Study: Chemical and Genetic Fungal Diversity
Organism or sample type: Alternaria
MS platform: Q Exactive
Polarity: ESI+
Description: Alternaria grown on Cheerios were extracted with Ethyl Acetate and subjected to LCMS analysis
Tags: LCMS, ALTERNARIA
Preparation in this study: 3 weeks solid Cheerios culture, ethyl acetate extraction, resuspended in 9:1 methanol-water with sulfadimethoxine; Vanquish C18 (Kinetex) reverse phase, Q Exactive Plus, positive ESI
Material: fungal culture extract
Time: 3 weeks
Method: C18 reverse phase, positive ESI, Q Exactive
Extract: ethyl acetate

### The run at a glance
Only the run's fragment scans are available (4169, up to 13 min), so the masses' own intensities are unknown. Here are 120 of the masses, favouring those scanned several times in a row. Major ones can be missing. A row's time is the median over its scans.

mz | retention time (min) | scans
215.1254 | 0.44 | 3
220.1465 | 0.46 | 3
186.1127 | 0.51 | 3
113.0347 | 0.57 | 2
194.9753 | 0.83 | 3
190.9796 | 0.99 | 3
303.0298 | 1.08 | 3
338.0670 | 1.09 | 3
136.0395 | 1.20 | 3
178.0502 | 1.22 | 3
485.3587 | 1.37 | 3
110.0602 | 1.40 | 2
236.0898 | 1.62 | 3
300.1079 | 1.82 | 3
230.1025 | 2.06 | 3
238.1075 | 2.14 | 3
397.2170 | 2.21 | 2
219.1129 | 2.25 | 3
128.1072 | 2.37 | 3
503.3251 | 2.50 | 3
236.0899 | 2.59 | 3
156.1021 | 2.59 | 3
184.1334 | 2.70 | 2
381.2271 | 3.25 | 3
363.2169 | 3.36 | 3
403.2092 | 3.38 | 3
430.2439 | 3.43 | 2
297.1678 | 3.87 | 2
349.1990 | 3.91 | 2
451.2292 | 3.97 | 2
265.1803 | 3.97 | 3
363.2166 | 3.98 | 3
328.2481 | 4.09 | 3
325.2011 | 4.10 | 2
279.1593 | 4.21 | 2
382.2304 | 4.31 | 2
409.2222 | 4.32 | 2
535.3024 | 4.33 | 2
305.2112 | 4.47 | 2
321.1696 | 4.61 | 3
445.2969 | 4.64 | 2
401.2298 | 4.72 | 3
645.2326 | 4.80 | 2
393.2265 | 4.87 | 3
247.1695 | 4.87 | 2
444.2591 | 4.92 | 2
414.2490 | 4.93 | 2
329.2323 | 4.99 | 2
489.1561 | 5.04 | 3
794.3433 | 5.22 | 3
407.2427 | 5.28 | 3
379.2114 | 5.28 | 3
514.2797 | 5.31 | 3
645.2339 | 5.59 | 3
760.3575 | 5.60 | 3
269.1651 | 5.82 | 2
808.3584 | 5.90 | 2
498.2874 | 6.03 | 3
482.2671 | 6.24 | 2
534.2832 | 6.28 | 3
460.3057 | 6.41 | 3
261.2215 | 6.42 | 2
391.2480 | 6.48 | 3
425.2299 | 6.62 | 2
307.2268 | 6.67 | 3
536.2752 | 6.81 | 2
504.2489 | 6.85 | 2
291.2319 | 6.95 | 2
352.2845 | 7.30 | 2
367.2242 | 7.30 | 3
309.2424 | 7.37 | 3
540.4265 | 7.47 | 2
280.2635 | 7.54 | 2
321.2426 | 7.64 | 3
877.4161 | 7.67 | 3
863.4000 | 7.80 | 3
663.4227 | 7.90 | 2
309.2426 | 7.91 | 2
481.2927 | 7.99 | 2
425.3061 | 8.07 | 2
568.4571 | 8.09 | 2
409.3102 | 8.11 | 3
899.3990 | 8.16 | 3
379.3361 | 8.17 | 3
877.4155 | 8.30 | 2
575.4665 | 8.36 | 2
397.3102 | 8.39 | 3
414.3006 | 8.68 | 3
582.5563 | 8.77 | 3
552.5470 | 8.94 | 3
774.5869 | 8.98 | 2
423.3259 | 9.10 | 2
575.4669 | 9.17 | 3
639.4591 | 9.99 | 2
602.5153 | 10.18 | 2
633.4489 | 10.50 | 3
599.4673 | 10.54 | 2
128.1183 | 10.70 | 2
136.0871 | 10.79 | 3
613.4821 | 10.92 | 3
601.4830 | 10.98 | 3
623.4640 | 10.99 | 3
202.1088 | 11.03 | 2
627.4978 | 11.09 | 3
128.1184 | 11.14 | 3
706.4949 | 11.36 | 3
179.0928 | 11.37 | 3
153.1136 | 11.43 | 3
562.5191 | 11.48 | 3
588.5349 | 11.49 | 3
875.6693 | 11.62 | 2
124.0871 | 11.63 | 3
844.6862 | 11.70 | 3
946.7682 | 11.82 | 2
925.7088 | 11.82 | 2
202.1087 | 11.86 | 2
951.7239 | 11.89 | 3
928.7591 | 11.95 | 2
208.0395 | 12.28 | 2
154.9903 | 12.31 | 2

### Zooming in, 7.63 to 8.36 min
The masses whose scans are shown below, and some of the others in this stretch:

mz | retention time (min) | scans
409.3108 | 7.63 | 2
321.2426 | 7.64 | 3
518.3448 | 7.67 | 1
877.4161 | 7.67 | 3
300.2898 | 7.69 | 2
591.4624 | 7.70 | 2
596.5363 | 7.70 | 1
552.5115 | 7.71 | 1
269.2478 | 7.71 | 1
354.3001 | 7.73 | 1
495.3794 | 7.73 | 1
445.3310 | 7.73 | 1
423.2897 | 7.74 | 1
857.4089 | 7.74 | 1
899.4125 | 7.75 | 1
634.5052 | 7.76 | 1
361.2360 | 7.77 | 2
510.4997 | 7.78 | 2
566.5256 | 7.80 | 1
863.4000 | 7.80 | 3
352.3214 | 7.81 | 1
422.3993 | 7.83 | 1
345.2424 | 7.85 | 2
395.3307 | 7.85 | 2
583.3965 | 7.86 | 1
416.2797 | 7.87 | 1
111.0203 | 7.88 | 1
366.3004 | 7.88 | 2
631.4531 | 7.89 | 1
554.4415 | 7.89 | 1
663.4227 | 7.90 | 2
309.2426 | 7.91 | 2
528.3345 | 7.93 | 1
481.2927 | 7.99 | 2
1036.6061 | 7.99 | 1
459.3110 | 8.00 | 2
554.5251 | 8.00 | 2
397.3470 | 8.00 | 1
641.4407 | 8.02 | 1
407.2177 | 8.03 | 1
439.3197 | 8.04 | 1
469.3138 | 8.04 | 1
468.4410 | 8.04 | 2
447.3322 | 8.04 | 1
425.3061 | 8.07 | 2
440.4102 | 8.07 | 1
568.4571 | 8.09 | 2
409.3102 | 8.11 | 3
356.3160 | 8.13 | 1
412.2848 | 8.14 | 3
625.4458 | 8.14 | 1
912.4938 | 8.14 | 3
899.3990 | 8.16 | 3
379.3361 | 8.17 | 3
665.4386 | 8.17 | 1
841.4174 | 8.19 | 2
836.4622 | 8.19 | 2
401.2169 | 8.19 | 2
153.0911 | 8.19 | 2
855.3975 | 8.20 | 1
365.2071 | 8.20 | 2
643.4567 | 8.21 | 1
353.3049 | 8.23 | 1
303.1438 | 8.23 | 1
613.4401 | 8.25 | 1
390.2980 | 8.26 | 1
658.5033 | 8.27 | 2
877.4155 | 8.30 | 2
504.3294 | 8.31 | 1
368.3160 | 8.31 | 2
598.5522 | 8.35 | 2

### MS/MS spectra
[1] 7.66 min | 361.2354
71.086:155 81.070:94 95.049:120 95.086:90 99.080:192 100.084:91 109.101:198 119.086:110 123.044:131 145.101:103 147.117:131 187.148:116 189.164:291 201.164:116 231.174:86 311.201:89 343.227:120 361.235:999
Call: Ion formula probably C20H34NaO4+. Another ion of the same compound would help confirm this. (p = 0.68)

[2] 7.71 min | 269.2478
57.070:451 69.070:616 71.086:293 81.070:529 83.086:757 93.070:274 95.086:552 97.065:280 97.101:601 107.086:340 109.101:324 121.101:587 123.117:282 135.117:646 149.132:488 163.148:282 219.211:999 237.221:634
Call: The ion is C17H33O2+. (p = 1.00). Class: Fatty Acyls.
Possible structures for C17H34O3 [M+H-H2O]+ (probability):
- methyl 7-hydroxyhexadecanoate, CCCCCCCCCC(O)CCCCCC(=O)OC (0.07)
- methyl 10-hydroxyhexadecanoate, CCCCCCC(O)CCCCCCCCC(=O)OC (0.07)
- methyl 8-hydroxyhexadecanoate, CCCCCCCCC(O)CCCCCCC(=O)OC (0.06)
- methyl 6-hydroxyhexadecanoate, CCCCCCCCCCC(O)CCCCC(=O)OC (0.05)
- methyl 9-hydroxyhexadecanoate, CCCCCCCC(O)CCCCCCCC(=O)OC (0.03)
- none of these (0.72)

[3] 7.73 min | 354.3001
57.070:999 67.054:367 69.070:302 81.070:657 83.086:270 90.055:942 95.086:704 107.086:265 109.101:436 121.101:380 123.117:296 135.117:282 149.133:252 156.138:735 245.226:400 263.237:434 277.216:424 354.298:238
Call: The ion is C21H40NO3+. (p = 1.00)

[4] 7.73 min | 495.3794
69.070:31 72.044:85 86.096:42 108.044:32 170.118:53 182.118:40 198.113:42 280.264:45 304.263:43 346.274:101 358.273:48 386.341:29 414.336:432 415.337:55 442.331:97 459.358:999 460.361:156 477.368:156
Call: The ion is C28H51N2O5+. (p = 0.99)

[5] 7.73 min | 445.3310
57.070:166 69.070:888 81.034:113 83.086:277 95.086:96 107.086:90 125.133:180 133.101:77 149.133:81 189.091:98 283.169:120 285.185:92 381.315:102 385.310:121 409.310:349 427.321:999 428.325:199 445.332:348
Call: The ion is C28H45O4+. (p = 1.00)

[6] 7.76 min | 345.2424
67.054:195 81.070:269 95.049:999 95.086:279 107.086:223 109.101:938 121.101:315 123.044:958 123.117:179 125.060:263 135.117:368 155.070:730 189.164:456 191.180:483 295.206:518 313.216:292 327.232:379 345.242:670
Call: The ion is C22H33O3+. (p = 1.00) Class: Prenol lipids.

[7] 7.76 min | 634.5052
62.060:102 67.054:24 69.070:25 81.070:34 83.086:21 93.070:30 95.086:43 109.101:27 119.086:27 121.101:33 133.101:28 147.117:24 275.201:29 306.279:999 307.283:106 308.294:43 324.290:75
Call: Ion formula probably C38H68NO6+. (p = 0.51)

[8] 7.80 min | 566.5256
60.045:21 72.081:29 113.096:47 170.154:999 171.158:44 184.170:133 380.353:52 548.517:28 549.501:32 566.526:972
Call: Ion C34H68N3O3+, likely [M+H]+ of C34H67N3O3; structure open. (p = 0.86) Class: Fatty Acyls.

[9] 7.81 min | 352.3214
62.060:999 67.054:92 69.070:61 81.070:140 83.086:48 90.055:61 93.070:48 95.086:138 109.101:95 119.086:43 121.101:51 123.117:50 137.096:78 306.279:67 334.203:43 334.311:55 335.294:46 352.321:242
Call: Lipid: NAE 20:2 (C22H41NO2, [M+H]+).

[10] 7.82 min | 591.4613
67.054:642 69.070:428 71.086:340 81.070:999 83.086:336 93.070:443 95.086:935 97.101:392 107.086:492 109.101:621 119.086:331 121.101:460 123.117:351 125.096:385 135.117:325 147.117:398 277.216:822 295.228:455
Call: The ion is C36H63O6+. (p = 0.99)

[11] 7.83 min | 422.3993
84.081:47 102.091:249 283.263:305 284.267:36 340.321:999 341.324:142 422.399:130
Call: The ion is C27H52NO2+. (p = 0.96)

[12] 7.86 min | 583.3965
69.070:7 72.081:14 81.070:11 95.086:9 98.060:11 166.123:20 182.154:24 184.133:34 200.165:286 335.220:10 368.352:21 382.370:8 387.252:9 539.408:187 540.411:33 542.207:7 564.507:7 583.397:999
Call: Neutral losses: CO2 to 539.408. Small ions: 166.123 C10H16NO+, 72.081 C4H10N+. Formula: undetermined. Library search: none.

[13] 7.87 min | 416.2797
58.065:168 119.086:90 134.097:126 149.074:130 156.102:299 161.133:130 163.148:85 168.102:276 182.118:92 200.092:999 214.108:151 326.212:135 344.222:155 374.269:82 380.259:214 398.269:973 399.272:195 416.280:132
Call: Level 3: related to the [M+H]+ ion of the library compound, CCC(C)c1c(O)c(C(=O)C2C3C(C)CC(C)CC3C=CC2C2(C)OC2C)c(O)n1C, with -CH2 (-14.0157 Da). Formula C25H37NO4, [M+H]+. Most simply one CH2 fewer (demethylated form or lower homolog), position undetermined. The scaffold is a hypothesis.

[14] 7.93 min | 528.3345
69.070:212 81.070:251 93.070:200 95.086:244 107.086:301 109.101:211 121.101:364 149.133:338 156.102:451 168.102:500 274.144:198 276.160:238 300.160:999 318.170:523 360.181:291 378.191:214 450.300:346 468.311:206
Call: Small ions: 156.102 C8H14NO2+, 149.133 C11H17+, 107.086 C8H11+, 95.086 C7H11+, 81.070 C6H9+. Formula: undetermined. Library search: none.

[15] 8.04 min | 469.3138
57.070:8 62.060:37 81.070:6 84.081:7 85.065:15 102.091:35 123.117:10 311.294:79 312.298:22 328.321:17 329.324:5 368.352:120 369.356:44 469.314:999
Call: The ion is C24H46NaO7+. Another ion of the same compound would help confirm this.

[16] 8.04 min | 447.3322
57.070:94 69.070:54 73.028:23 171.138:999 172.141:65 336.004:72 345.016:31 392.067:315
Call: Tentatively Tetraethylene glycol di(2-ethylhexanoate), CCCCC(CC)C(=O)OCCOCCOCCOCCOC(=O)C(CC)CCCC or a related isomer (C24H46O7, [M+H]+). (p = 0.68).
Possible structures for C24H46O7 [M+H]+ (probability):
- Tetraethylene glycol di(2-ethylhexanoate), CCCCC(CC)C(=O)OCCOCCOCCOCCOC(=O)C(CC)CCCC (0.46)
- 2-[2-[2-(2-octanoyloxyethoxy)ethoxy]ethoxy]ethyl octanoate, CCCCCCCC(=O)OCCOCCOCCOCCOC(=O)CCCCCCC (0.06)
- CC(C)CCCCC(=O)OCCOCCOCCOCCOC(=O)CCCCC(C)C (0.03)
- none of these (0.45)

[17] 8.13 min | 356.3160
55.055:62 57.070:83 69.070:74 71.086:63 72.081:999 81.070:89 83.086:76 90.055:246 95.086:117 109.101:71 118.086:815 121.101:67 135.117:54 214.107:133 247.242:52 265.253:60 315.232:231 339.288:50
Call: Ion C21H42NO3+, likely [M+H]+ of C21H41NO3; structure open. (p = 0.95) Class: Carboxylic acids and derivatives.

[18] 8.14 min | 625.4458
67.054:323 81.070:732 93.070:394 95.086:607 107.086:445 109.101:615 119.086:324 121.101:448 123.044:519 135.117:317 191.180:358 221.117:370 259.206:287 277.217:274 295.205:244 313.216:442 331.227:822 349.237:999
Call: Ion formula probably C39H61O6+. (p = 0.88)

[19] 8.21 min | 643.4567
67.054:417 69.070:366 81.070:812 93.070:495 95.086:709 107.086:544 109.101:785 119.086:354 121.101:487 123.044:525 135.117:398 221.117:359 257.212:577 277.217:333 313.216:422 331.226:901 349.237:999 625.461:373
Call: The ion is C39H63O7+. (p = 0.98)

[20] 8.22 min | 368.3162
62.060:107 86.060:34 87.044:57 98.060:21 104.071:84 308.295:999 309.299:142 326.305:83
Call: Neutral losses: C2H4O2 to 308.295. Tentatively 2-[[(Z)-octadec-9-enoyl]amino]ethyl acetate, CCCCCCCCC=CCCCCCCCC(=O)NCCOC(C)=O or a related isomer (C22H41NO3, [M+H]+). (p = 0.62) Class: Fatty Acyls.

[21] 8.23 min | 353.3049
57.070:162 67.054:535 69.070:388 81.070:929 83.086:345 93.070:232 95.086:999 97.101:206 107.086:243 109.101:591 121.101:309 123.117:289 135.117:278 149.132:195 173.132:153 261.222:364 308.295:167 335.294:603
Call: The ion is C22H41O3+. (p = 0.99)

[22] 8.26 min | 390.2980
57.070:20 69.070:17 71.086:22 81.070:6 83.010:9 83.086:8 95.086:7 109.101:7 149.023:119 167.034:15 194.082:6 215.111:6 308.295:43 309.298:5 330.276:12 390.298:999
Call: Appears at about the same time as scan 20, and the two masses fit one molecule, C22H41NO3, as [M+H]+ there and [M+Na]+ here. That would make the ion C22H41NNaO3+.

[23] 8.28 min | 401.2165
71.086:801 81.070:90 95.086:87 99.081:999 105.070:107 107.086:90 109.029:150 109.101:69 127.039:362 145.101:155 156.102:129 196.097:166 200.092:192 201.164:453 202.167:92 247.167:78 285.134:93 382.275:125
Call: Ion C20H33O8+, likely [M+H]+ of C20H32O8; structure open. (p = 0.72)

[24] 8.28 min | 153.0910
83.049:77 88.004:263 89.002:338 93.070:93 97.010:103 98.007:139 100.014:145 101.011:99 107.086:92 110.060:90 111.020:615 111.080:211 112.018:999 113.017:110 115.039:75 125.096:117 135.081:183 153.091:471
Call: Neutral losses: H2O to 135.081, CO to 125.096, C2H2O to 111.080. The ion is C9H13O2+. A better scan would help confirm this. Much of the strong signal is not assigned to this ion.

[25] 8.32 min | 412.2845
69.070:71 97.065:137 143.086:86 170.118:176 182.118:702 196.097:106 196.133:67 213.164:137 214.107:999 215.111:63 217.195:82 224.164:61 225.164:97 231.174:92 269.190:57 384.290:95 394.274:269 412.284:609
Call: Neutral losses: H2O to 394.274. The ion is C26H38NO3+. (p = 0.99)

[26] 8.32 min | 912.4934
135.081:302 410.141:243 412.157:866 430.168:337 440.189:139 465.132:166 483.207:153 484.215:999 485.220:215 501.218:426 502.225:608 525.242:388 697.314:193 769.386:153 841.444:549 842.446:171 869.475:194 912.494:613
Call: Small ions: 135.081 C9H11O+. Formula: undetermined. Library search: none.

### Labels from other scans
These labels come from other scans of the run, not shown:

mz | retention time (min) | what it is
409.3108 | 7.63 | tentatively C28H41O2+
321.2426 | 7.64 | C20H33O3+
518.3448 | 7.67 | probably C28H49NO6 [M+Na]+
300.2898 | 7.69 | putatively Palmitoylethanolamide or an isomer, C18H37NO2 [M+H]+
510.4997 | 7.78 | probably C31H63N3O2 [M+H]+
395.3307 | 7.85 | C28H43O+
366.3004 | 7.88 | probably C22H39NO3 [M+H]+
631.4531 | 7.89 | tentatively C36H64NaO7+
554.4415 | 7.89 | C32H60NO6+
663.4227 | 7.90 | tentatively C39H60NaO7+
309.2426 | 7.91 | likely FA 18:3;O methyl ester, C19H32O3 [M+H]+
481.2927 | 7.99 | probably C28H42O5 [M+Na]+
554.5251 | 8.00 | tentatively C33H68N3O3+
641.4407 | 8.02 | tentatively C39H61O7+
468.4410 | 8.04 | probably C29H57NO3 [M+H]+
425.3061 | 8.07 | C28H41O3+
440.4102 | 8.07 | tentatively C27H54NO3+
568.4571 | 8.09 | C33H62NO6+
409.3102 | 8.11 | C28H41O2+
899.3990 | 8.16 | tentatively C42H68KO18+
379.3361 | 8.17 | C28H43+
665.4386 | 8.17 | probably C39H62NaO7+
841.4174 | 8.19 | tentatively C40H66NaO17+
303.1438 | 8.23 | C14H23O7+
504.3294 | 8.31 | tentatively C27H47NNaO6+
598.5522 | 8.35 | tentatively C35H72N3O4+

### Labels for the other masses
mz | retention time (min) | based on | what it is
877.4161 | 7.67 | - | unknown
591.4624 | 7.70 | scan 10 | C36H63O6+
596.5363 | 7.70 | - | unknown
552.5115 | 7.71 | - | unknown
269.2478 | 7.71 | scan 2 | C17H33O2+
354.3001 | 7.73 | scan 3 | C21H40NO3+
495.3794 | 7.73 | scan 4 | C28H51N2O5+
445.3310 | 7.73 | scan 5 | C28H45O4+
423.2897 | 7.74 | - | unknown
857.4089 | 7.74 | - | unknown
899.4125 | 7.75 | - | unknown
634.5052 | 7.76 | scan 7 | tentatively C38H68NO6+
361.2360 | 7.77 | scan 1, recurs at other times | tentatively C20H34NaO4+ (perhaps background, or a peak's tail)
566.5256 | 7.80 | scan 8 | probably C34H67N3O3 [M+H]+
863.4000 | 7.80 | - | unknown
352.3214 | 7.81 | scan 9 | NAE 20:2, C22H41NO2 [M+H]+
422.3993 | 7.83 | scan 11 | C27H52NO2+
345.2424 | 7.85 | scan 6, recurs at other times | C22H33O3+ (perhaps background, or a peak's tail)
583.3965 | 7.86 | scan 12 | unknown
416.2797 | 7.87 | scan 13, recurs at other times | probably C25H37NO4 [M+H]+ (perhaps background, or a peak's tail)
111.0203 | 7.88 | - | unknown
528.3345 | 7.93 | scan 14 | unknown
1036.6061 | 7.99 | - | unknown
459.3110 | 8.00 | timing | probably [M+H]+ of the molecule that gives 481.2927 (C28H42O5)
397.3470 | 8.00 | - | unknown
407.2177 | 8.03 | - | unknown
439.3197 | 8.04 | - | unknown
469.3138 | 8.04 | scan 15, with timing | probably [M+Na]+ of the molecule that gives 447.3322 (tentatively Tetraethylene glycol di(2-ethylhexanoate) or an isomer), usually a lab contaminant
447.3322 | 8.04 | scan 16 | tentatively Tetraethylene glycol di(2-ethylhexanoate) or an isomer, C24H46O7 [M+H]+, usually a lab contaminant
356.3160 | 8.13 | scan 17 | probably C21H41NO3 [M+H]+
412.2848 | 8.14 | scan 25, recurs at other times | C26H38NO3+ (perhaps background, or a peak's tail)
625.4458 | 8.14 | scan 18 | tentatively C39H61O6+
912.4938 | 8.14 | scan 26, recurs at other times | unknown (perhaps background, or a peak's tail)
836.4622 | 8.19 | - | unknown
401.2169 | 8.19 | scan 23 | probably C20H32O8 [M+H]+
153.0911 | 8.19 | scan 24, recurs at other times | probably C9H13O2+ (the spectrum may be mixed) (perhaps background, or a peak's tail)
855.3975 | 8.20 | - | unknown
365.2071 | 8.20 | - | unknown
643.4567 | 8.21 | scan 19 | C39H63O7+
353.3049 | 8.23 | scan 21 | C22H41O3+
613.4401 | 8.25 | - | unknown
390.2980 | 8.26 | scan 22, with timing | probably [M+Na]+ of the molecule that gives 368.3160 (tentatively 2-[[(Z)-octadec-9-enoyl]amino]ethyl acetate or an isomer), usually a lab contaminant
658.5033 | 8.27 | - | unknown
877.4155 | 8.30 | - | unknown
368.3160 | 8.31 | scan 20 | tentatively 2-[[(Z)-octadec-9-enoyl]amino]ethyl acetate or an isomer, C22H41NO3 [M+H]+, usually a lab contaminant

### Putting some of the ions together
- At 7.99 min, 2 masses probably come from one molecule, C28H42O5: 481.2927 [M+Na]+ and 459.3110 [M+H]+.
- At 8.04 min, 2 masses probably come from one molecule, tentatively Tetraethylene glycol di(2-ethylhexanoate) or an isomer (C24H46O7), usually a lab contaminant: 447.3322 [M+H]+ and 469.3138 [M+Na]+.
- At 8.31 min, 2 masses probably come from one molecule, tentatively 2-[[(Z)-octadec-9-enoyl]amino]ethyl acetate or an isomer (C22H41NO3), usually a lab contaminant: 368.3160 [M+H]+ and 390.2980 [M+Na]+.